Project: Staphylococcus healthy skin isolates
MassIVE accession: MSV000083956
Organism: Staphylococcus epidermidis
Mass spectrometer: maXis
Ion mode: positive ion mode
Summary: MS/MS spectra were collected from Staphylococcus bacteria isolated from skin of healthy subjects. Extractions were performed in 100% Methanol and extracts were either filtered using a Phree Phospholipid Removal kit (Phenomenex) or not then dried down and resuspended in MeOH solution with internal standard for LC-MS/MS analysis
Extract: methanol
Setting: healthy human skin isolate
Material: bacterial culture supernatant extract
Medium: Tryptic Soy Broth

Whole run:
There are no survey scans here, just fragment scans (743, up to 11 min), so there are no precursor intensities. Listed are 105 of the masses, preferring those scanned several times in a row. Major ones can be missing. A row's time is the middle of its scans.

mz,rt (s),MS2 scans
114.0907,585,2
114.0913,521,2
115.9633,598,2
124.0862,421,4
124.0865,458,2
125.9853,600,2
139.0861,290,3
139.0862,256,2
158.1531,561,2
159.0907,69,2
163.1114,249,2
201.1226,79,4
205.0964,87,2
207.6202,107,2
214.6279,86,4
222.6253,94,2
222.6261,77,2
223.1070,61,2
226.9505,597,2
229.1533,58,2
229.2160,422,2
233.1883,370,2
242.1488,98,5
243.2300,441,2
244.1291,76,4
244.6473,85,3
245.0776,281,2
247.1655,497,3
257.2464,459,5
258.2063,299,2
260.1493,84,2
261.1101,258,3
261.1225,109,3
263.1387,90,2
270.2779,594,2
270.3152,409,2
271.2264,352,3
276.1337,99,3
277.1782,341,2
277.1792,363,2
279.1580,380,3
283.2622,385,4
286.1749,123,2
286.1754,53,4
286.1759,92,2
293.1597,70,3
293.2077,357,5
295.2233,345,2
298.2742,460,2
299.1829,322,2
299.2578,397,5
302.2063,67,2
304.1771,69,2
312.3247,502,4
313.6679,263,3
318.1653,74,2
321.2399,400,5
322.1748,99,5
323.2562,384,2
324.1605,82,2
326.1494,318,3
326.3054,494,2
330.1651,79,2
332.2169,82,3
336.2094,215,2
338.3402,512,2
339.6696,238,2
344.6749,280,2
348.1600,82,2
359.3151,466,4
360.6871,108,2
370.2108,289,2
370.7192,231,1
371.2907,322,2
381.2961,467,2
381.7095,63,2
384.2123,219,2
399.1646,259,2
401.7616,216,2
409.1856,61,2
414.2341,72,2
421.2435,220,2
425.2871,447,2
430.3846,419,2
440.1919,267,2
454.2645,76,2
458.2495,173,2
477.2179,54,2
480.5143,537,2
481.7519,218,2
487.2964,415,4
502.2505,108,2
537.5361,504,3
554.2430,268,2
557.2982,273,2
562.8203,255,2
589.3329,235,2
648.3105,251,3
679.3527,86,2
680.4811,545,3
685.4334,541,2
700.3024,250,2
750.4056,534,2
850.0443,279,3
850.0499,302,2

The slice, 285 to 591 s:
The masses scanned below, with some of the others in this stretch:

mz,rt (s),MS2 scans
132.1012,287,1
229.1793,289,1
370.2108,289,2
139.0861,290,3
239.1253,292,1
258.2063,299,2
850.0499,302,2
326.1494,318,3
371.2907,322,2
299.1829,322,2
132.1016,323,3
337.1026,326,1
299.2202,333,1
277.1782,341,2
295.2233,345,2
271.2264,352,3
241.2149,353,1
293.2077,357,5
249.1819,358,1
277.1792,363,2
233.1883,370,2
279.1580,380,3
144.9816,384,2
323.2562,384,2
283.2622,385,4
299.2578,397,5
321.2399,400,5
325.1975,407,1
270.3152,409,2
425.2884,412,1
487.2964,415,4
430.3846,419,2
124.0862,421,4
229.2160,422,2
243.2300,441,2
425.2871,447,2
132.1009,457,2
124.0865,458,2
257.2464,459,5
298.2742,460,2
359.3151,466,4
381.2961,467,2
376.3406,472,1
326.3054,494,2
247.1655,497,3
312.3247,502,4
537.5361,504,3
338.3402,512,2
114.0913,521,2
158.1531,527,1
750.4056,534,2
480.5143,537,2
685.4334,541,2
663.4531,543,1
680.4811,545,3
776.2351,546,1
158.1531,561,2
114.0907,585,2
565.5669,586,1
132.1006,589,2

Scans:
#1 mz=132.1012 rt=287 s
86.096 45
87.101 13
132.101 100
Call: Likely formula C6H13NO2 ([M+H]+, ion C6H14NO2+).
Candidates for C6H13NO2 [M+H]+, with the chance of each:
Leucine, CC(C)CC(N)C(=O)O 0.28
Isoleucine, CCC(C)C(N)C(=O)O 0.08
something else 0.64
Annotated peaks:
m/z 86.096 C5H12N+ (CH2O2 lost)
m/z 132.101 C6H14NO2+ (precursor)

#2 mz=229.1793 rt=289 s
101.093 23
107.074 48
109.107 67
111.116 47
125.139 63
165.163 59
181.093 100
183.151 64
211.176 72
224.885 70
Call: Neutral losses: CH2O2 + H2O to 165.163. Low-mass fragments fit 111.116 C8H15+.

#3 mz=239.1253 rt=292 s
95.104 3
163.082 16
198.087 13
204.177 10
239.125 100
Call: The ion is C11H20NaO4+. Another ion of the same compound would help confirm this.

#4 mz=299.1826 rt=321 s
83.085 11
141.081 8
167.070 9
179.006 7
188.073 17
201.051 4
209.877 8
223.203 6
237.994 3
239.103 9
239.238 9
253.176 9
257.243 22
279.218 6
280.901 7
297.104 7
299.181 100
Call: Neutral losses: CH2O2 to 253.176. Low-mass fragments fit 83.085 C6H11+.

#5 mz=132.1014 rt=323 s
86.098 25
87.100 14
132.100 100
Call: Likely formula C6H13NO2 ([M+H]+, ion C6H14NO2+). Likely class: Carboxylic acids and derivatives.
Candidates for C6H13NO2 [M+H]+, with the chance of each:
Leucine, CC(C)CC(N)C(=O)O 0.30
Isoleucine, CCC(C)C(N)C(=O)O 0.07
something else 0.63
Annotated peaks:
m/z 86.098 C5H12N+ (CH2O2 lost)
m/z 132.100 C6H14NO2+ (precursor)

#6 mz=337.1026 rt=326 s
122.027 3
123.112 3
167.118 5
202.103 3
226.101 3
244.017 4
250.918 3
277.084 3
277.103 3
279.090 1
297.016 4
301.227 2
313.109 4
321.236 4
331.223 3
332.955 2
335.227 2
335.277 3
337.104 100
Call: Ion formula probably C18H18NaO5+. Another ion of the same compound would help confirm this.

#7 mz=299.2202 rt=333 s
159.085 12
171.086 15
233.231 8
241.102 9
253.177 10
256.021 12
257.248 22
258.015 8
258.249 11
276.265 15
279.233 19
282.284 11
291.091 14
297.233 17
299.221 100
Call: Ion formula probably C15H32NaO4+. Another ion of the same compound would help confirm this. Some main peaks are unassigned, so the spectrum may be mixed.

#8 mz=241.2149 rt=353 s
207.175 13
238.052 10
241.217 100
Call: Ion formula probably C15H29O2+. A better scan would help confirm this.
Candidates for C15H28O2 [M+H]+, with the chance of each:
Isobutyl 10-undecenoate, C=CCCCCCCCCC(=O)OCC(C)C 0.31
Cyclopentadecanolide, O=C1CCCCCCCCCCCCCCO1 0.04
something else 0.65
Annotated peaks:
m/z 207.175 C14H23O+
m/z 241.217 C15H29O2+ (precursor)

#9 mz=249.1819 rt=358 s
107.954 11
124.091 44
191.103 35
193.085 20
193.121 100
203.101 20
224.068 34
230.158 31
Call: Ion formula probably C16H25O2+. A better scan would help confirm this.

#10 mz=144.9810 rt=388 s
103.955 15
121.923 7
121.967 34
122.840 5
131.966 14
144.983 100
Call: Probably not a sample metabolite as such: iron adduct ion, FeC3H7NO2+. A better scan would help confirm this.

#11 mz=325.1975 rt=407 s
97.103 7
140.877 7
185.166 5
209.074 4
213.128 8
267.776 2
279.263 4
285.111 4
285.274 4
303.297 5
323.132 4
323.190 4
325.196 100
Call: The ion is C16H30NaO5+. Another ion of the same compound would help confirm this.

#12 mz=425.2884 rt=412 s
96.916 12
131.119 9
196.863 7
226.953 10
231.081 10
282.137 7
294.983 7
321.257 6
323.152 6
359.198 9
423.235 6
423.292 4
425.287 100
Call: Ion formula probably C22H42NaO6+. Another ion of the same compound would help confirm this.

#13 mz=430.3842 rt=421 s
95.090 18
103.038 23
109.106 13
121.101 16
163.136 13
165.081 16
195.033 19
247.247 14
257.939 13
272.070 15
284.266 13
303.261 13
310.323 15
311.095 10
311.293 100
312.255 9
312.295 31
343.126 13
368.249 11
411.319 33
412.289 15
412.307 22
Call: The ion is C25H52NO4+. A better scan would help confirm this.

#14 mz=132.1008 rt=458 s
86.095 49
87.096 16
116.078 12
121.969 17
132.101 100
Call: Likely formula C6H13NO2 ([M+H]+, ion C6H14NO2+). Likely class: Carboxylic acids and derivatives.
Candidates for C6H13NO2 [M+H]+, with the chance of each:
Leucine, CC(C)CC(N)C(=O)O 0.34
Isoleucine, CCC(C)C(N)C(=O)O 0.04
something else 0.62
Annotated peaks:
m/z 86.095 C5H12N+ (CH2O2 lost)
m/z 132.101 C6H14NO2+ (precursor)

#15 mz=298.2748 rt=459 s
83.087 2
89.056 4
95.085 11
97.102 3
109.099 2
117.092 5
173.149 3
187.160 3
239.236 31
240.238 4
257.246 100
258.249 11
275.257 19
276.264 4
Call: The ion is C18H36NO2+.
Annotated peaks:
m/z 95.085 C7H11+
m/z 117.092 C6H13O2+
m/z 239.236 C16H31O+ (C2H5NO lost)
m/z 257.246 C16H33O2+ (C2H3N lost)

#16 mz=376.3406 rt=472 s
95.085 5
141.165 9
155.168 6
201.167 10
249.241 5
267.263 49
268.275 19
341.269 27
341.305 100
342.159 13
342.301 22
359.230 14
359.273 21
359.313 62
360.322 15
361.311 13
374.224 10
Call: The ion is C21H46NO4+. Likely class: Glycerolipids.
Annotated peaks:
m/z 95.085 C7H11+
m/z 141.165 C10H21+
m/z 341.305 C21H41O3+ (H2O + NH3 lost)
m/z 342.301 C20H40NO3+
m/z 359.313 C21H43O4+ (NH3 lost)

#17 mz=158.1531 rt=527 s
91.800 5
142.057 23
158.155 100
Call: Ion formula probably C9H20NO+. A better scan would help confirm this.

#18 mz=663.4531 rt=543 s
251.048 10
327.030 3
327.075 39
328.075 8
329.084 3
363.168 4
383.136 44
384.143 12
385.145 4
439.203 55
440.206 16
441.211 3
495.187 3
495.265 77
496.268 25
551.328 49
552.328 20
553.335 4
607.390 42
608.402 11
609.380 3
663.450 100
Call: [M+H]+, C42H63O4P, CC(C)(C)c1ccc(OP(=O)(Oc2ccc(C(C)(C)C)cc2C(C)(C)C)Oc2ccc(C(C)(C)C)cc2C(C)(C)C)c(C(C)(C)C)c1, Tris(2,4-di-tert-butylphenyl)phosphate [level 2].
Annotated peaks:
m/z 327.075 C18H16O4P+
m/z 383.136 C22H24O4P+
m/z 439.203 C26H32O4P+
m/z 495.265 C30H40O4P+
m/z 551.328 C34H48O4P+
m/z 607.390 C38H56O4P+ (C4H8 lost)
m/z 663.450 C42H64O4P+ (precursor)

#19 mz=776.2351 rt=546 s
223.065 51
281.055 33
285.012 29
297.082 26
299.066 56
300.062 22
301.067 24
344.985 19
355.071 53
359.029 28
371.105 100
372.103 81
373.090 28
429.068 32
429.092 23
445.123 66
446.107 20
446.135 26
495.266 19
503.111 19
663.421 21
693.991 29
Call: Likely siloxane background ion. A better scan would help confirm this.

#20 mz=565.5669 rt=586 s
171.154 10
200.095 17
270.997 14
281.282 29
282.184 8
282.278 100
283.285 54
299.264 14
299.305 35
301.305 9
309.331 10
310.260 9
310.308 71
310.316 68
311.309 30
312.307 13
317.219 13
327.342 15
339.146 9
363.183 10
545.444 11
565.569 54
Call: The ion is C36H73N2O2+.
Annotated peaks:
m/z 281.282 C19H37O+
m/z 282.278 C18H36NO+
m/z 299.305 C18H39N2O+
m/z 310.308 C20H40NO+
m/z 565.569 C36H73N2O2+ (precursor)

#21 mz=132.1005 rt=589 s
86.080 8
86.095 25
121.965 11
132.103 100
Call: Likely formula C6H13NO2 ([M+H]+, ion C6H14NO2+).
Annotated peaks:
m/z 86.095 C5H12N+ (CH2O2 lost)
m/z 132.103 C6H14NO2+ (precursor)

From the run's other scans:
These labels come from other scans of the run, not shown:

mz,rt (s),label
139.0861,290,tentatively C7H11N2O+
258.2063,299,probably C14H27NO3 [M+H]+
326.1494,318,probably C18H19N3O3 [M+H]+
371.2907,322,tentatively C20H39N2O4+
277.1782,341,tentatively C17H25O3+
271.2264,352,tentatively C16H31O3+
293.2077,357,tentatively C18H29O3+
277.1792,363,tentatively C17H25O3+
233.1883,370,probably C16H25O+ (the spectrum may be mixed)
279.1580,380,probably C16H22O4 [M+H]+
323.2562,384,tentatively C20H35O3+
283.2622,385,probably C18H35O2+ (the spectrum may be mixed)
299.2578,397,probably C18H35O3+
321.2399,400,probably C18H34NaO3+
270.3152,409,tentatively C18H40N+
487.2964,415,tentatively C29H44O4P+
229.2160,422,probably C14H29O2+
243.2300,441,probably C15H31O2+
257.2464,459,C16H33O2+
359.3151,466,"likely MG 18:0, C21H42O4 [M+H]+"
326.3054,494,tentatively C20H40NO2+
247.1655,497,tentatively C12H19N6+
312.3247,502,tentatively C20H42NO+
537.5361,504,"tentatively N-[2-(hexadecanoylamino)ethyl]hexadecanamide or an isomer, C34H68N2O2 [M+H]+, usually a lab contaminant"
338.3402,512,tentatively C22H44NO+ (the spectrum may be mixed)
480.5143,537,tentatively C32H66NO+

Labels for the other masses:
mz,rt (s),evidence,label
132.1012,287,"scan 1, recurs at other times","probably C6H13NO2 [M+H]+ (perhaps background, or a peak's tail)"
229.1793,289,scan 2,unknown
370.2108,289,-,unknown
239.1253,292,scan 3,probably C11H20NaO4+
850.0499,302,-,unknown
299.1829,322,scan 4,unknown
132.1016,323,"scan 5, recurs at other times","probably C6H13NO2 [M+H]+ (perhaps background, or a peak's tail)"
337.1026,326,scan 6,tentatively C18H18NaO5+
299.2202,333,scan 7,tentatively C15H32NaO4+ (the spectrum may be mixed)
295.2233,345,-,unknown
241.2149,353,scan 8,tentatively C15H29O2+
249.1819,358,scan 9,tentatively C16H25O2+
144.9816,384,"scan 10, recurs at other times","probably an iron adduct ion (perhaps background, or a peak's tail)"
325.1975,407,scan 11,probably C16H30NaO5+
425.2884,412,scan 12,tentatively C22H42NaO6+
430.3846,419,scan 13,probably C25H52NO4+
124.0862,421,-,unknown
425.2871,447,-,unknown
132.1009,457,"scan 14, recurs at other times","probably C6H13NO2 [M+H]+ (perhaps background, or a peak's tail)"
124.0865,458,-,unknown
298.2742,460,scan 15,C18H36NO2+
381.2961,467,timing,probably [M+Na]+ of the molecule that gives 359.3151 (likely MG 18:0)
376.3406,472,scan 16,C21H46NO4+
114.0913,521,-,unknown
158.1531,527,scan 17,tentatively C9H20NO+
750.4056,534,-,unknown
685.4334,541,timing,"probably [M+Na]+ of the molecule that gives 663.4531 (putatively Tris(2,4-di-tert-butylphenyl)phosphate), usually a lab contaminant"
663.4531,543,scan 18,"putatively Tris(2,4-di-tert-butylphenyl)phosphate, C42H63O4P [M+H]+, usually a lab contaminant"
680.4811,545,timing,"probably [M+NH4]+ of the molecule that gives 663.4531 (putatively Tris(2,4-di-tert-butylphenyl)phosphate), usually a lab contaminant"
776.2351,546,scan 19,probably a siloxane background ion
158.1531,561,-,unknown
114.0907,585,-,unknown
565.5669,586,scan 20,C36H73N2O2+
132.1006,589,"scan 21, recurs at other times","probably C6H13NO2 [M+H]+ (perhaps background, or a peak's tail)"

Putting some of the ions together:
- At 466 s, 2 masses probably come from one molecule, likely MG 18:0 (C21H42O4): 359.3151 [M+H]+ and 381.2961 [M+Na]+.
- At 543 s, 3 masses probably come from one molecule, putatively Tris(2,4-di-tert-butylphenyl)phosphate (C42H63O4P), usually a lab contaminant: 663.4531 [M+H]+, 685.4334 [M+Na]+ and 680.4811 [M+NH4]+.